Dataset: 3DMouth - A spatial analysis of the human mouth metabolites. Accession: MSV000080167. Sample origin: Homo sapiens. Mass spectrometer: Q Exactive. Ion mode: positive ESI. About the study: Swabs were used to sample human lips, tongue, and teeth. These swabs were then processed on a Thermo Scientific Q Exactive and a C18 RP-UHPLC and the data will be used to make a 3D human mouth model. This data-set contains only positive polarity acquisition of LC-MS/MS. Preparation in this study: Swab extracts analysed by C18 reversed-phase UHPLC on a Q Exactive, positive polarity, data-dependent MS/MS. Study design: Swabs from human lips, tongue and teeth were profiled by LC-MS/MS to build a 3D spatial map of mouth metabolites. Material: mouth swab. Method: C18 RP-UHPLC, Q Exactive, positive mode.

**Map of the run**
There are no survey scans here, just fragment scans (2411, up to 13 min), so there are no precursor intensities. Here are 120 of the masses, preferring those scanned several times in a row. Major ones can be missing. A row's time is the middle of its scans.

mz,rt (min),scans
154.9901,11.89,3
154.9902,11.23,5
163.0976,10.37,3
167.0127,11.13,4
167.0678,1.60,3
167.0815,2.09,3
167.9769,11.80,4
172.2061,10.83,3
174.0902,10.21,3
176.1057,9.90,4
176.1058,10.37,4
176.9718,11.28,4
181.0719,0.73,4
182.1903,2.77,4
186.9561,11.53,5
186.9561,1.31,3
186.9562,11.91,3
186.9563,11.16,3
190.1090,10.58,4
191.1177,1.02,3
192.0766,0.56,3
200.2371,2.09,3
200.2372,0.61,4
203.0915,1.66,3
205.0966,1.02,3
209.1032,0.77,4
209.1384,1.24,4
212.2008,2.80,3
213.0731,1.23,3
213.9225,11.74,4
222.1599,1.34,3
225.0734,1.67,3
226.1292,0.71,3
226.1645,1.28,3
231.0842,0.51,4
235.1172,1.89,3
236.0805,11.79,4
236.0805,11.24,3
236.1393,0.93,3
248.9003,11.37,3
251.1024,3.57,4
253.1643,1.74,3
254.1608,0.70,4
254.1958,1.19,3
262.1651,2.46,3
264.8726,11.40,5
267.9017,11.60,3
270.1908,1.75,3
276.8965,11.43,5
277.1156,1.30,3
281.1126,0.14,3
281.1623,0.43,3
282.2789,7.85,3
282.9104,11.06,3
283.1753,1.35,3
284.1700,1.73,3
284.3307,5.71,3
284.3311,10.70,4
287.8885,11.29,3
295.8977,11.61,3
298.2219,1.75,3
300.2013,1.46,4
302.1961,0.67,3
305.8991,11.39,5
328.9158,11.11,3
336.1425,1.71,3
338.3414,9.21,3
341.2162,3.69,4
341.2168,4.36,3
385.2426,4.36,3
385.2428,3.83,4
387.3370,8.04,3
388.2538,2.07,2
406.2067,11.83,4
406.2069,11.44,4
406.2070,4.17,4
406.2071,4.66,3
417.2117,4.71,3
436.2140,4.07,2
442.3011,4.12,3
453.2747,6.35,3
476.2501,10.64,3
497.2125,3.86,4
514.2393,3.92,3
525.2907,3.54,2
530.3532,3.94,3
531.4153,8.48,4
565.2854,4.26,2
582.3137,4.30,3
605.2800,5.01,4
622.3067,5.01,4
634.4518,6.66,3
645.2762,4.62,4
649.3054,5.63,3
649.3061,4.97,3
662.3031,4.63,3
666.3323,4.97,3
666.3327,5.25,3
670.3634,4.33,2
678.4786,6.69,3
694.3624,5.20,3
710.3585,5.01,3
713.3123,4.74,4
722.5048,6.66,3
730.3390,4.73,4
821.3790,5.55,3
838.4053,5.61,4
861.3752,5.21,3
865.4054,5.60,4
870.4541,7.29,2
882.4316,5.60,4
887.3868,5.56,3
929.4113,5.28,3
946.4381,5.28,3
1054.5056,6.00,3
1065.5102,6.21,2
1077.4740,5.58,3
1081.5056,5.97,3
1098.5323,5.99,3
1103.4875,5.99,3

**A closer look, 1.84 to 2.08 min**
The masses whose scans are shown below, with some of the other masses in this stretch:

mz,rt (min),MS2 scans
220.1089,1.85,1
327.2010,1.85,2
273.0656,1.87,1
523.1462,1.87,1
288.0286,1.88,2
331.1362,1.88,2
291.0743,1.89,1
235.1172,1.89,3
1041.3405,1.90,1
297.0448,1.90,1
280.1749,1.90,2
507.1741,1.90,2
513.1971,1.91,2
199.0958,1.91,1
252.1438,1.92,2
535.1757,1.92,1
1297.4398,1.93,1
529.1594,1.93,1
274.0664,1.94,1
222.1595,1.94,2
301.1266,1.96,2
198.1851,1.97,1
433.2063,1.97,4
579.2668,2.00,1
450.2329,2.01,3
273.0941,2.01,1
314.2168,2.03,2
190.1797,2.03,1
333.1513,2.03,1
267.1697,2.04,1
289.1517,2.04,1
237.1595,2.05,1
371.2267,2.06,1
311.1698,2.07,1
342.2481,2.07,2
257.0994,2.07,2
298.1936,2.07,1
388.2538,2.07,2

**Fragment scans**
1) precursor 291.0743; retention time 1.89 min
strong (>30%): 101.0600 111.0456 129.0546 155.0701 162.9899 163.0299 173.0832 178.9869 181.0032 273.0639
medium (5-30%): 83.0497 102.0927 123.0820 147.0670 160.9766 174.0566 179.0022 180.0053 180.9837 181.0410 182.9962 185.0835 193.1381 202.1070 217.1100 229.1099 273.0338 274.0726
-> Losses from the precursor: H2O to 273.0639. Low-mass fragments fit 123.0820 C8H11O+, 111.0456 C6H7O2+. Tentative formulas, best first: C11H16ClN2O5+, score 0.19.

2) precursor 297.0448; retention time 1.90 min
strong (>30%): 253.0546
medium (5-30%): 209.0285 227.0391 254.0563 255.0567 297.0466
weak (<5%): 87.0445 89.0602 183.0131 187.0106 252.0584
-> Losses from the precursor: CO2 to 253.0546. Tentative formulas, best first: C12H14N2O3PS+, score 0.52. If right, neutral C12H13N2O3PS, [M+H]+.

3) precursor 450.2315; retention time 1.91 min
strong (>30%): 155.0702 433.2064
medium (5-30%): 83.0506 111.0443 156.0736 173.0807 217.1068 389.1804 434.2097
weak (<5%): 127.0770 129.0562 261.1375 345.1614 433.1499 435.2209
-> Likely 1,4,7,14,17,20-hexaoxacyclohexacosane-8,13,21,26-tetrone, O=C1CCCCC(=O)OCCOCCOC(=O)CCCCC(=O)OCCOCCO1 (C20H32O10, [M+NH4]+). Class: Carboxylic acids and derivatives.
Peak formulas, by exact mass:
m/z 433.2064 C20H33O10+ loss of NH3
m/z 389.1804 C18H29O9+ loss of C2H7NO
m/z 217.1068 C10H17O5+
m/z 173.0807 C8H13O4+
m/z 129.0562 C6H9O3+
m/z 111.0443 C6H7O2+
m/z 83.0506 C5H7O+
Chance of each structure for C20H32O10 [M+NH4]+:
1,4,7,14,17,20-hexaoxacyclohexacosane-8,13,21,26-tetrone, O=C1CCCCC(=O)OCCOCCOC(=O)CCCCC(=O)OCCOCCO1 (0.74)
none of these (0.26)

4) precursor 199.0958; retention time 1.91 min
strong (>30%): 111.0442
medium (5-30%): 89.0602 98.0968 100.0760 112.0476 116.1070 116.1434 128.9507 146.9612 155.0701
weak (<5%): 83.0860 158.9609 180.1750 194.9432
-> Composition C10H15O4+; not identified further. A better scan would help confirm this.
Peak formulas, by exact mass:
m/z 111.0442 C6H7O2+ loss of C4H8O2
m/z 89.0602 C4H9O2+
m/z 83.0860 C6H11+

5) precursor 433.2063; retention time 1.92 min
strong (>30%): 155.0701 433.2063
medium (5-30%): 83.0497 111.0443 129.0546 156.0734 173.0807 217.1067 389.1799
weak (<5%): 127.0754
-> [M+H]+ of C20H32O10; best candidate, uncertain: 1,4,7,14,17,20-hexaoxacyclohexacosane-8,13,21,26-tetrone, O=C1CCCCC(=O)OCCOCCOC(=O)CCCCC(=O)OCCOCCO1. Class: Carboxylic acids and derivatives.
Peak formulas, by exact mass:
m/z 433.2063 C20H33O10+ (precursor)
m/z 389.1799 C18H29O9+ loss of C2H4O
m/z 217.1067 C10H17O5+
m/z 173.0807 C8H13O4+
m/z 129.0546 C6H9O3+
m/z 127.0754 C7H11O2+
m/z 111.0443 C6H7O2+
m/z 83.0497 C5H7O+
Chance of each structure for C20H32O10 [M+H]+:
1,4,7,14,17,20-hexaoxacyclohexacosane-8,13,21,26-tetrone, O=C1CCCCC(=O)OCCOCCOC(=O)CCCCC(=O)OCCOCCO1 (0.67)
none of these (0.33)

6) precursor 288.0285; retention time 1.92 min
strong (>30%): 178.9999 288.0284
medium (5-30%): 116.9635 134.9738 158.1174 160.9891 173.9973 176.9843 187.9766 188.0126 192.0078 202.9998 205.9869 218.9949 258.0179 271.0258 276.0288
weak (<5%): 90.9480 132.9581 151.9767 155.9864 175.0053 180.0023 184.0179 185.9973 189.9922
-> Probably not a sample metabolite as such: iron adduct ion, FeC10H16O6+.

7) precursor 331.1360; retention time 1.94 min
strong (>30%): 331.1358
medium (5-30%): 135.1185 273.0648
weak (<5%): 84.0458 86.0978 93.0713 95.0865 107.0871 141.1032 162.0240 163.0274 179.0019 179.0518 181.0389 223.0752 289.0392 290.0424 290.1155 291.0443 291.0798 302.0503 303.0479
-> Composition C13H24NaO8+; not identified further. This ion alone may not settle the call.

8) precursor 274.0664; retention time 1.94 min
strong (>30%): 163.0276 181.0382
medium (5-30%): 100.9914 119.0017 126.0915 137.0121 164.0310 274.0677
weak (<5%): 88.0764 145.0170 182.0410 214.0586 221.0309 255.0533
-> Tentative formulas, best first: C9H12N3O7+, score 0.51. If right, neutral C9H11N3O7, [M+H]+.

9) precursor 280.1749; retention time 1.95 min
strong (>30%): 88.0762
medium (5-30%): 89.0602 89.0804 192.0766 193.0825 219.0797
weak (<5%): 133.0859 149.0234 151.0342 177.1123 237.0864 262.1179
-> Ion formula probably C12H26NO6+. A better scan would help confirm this.
Peak formulas, by exact mass:
m/z 89.0602 C4H9O2+

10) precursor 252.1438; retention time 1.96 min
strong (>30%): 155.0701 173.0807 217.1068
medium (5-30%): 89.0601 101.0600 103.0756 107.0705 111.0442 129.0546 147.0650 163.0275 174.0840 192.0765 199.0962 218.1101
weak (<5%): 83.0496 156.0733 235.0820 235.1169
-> Tentatively 6-[2-(2-hydroxyethoxy)ethoxy]-6-oxohexanoic acid, O=C(O)CCCCC(=O)OCCOCCO or a related isomer (C10H18O6, [M+NH4]+).
Peak formulas, by exact mass:
m/z 217.1068 C10H17O5+ loss of H2O + NH3
m/z 199.0962 C10H15O4+ loss of 2 H2O + NH3
m/z 173.0807 C8H13O4+
m/z 147.0650 C6H11O4+
m/z 129.0546 C6H9O3+
m/z 111.0442 C6H7O2+
m/z 107.0705 C4H11O3+
m/z 103.0756 C5H11O2+
m/z 101.0600 C5H9O2+
m/z 89.0601 C4H9O2+
m/z 83.0496 C5H7O+
Chance of each structure for C10H18O6 [M+NH4]+:
6-[2-(2-hydroxyethoxy)ethoxy]-6-oxohexanoic acid, O=C(O)CCCCC(=O)OCCOCCO (0.41)
bis(2-hydroxyethyl) hexanedioate, O=C(CCCCC(=O)OCCO)OCCO (0.22)
bis(2-hydroxyethyl) 3-methylpentanedioate, CC(CC(=O)OCCO)CC(=O)OCCO (0.04)
none of these (0.33)

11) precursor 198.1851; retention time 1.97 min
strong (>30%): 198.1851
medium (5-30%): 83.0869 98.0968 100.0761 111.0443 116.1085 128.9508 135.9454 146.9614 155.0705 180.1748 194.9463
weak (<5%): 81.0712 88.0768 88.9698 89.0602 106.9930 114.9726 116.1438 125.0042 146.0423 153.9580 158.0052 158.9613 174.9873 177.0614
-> Ion C12H24NO+, likely [M+H]+ of C12H23NO; structure open.

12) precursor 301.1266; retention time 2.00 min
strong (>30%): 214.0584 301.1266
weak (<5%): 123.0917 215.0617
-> Composition C12H22NaO7+; not identified further. This ion alone may not settle the call.

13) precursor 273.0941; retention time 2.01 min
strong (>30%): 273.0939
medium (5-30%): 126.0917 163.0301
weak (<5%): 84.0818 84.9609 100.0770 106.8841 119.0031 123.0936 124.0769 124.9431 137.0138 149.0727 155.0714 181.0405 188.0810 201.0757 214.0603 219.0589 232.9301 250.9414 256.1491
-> Composition C10H18NaO7+; not identified further. This ion alone may not settle the call.

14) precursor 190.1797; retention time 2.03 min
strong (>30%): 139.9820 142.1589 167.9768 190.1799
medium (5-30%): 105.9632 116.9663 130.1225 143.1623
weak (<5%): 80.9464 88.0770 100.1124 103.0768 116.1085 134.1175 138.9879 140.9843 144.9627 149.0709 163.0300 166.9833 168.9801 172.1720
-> Ion C10H24NO2+, likely [M+H]+ of C10H23NO2; structure open.

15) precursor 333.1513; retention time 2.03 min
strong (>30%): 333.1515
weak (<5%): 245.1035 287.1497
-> Ion C13H26NaO8+, likely [M+Na]+ of C13H26O8; structure open. A better scan would help confirm this.
Peak formulas, by exact mass:
m/z 333.1515 C13H26NaO8+ (precursor)
m/z 287.1497 C12H24NaO6+ loss of CH2O2
m/z 245.1035 C11H17O6+

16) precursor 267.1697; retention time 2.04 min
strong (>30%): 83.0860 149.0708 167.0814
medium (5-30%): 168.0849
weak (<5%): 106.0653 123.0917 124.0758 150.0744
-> Ion formula probably C14H23N2O3+.
Peak formulas, by exact mass:
m/z 167.0814 C8H11N2O2+
m/z 149.0708 C8H9N2O+
m/z 106.0653 C7H8N+
m/z 83.0860 C6H11+

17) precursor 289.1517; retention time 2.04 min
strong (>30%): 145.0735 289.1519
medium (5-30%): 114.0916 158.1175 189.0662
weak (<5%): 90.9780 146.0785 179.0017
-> Ion formula probably C14H22N2NaO3+.
Peak formulas, by exact mass:
m/z 289.1519 C14H22N2NaO3+ (precursor)
m/z 158.1175 C8H16NO2+
m/z 145.0735 C7H10N2Na+
m/z 114.0916 C6H12NO+

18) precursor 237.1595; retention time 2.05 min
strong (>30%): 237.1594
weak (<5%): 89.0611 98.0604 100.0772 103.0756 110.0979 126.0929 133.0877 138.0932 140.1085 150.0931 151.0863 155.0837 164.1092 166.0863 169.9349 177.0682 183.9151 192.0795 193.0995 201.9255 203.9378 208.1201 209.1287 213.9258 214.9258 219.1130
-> Ion formula probably C13H21N2O2+. A better scan would help confirm this.
Peak formulas, by exact mass:
m/z 237.1594 C13H21N2O2+ (precursor)
m/z 209.1287 C11H17N2O2+ loss of C2H4
m/z 193.0995 C10H13N2O2+ loss of C3H8
m/z 166.0863 C9H12NO2+ loss of C4H9N
m/z 151.0863 C8H11N2O+ loss of C5H10O
m/z 150.0931 C9H12NO+ loss of C4H9NO
m/z 140.1085 C8H14NO+ loss of C5H7NO
m/z 138.0932 C8H12NO+ loss of C5H9NO
m/z 126.0929 C7H12NO+
m/z 110.0979 C7H12N+
m/z 103.0756 C5H11O2+
m/z 100.0772 C5H10NO+
m/z 98.0604 C5H8NO+

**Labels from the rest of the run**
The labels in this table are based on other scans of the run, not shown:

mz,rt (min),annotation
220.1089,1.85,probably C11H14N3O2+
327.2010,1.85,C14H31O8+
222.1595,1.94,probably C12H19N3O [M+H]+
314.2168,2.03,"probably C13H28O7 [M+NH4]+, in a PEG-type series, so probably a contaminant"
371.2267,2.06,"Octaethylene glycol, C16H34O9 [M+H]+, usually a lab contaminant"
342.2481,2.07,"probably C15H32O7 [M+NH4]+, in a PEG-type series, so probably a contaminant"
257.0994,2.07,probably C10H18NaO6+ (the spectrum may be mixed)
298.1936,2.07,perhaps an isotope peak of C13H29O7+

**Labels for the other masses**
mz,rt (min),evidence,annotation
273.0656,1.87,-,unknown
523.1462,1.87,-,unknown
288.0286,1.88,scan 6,probably an iron adduct ion
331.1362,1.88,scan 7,probably C13H24NaO8+
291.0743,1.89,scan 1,unknown
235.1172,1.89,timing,"probably [M+H]+ of the molecule that gives 252.1438 (C10H18O6), usually a lab contaminant"
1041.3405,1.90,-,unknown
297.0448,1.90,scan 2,unknown
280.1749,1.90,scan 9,tentatively C12H26NO6+
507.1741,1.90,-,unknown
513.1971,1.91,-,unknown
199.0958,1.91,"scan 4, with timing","probably [M+H-2H2O]+ of the molecule that gives 252.1438 (C10H18O6), usually a lab contaminant"
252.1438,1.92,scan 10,"tentatively 6-[2-(2-hydroxyethoxy)ethoxy]-6-oxohexanoic acid or an isomer, C10H18O6 [M+NH4]+, usually a lab contaminant"
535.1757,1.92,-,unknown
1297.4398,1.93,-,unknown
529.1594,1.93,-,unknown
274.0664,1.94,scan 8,unknown
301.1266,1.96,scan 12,probably C12H22NaO7+
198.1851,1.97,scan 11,probably C12H23NO [M+H]+
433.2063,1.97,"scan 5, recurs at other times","tentatively 1,4,7,14,17,20-hexaoxacyclohexacosane-8,13,21,26-tetrone, C20H32O10 [M+H]+, usually a lab contaminant (perhaps background, or a peak's tail)"
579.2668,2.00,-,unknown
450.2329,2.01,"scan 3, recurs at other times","likely 1,4,7,14,17,20-hexaoxacyclohexacosane-8,13,21,26-tetrone, C20H32O10 [M+NH4]+, usually a lab contaminant (perhaps background, or a peak's tail)"
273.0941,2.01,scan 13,probably C10H18NaO7+
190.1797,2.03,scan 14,probably C10H23NO2 [M+H]+
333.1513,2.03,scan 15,probably C13H26O8 [M+Na]+
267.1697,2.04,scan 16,tentatively C14H23N2O3+
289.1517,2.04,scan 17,tentatively C14H22N2NaO3+
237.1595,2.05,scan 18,tentatively C13H21N2O2+
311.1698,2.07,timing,probably [M+H]+ of the molecule that gives 333.1513 (C13H26O8)
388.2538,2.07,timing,"probably [M+NH4]+ of the molecule that gives 371.2267 (Octaethylene glycol), usually a lab contaminant"

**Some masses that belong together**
- At 1.92 min, 3 masses probably come from one molecule, tentatively 6-[2-(2-hydroxyethoxy)ethoxy]-6-oxohexanoic acid or an isomer (C10H18O6), usually a lab contaminant: 252.1438 [M+NH4]+, 235.1172 [M+H]+ and 199.0958 [M+H-2H2O]+.
- At 2.03 min, 2 masses probably come from one molecule, C13H26O8: 333.1513 [M+Na]+ and 311.1698 [M+H]+.
- At 2.06 min, 2 masses probably come from one molecule, Octaethylene glycol (C16H34O9), usually a lab contaminant: 371.2267 [M+H]+ and 388.2538 [M+NH4]+.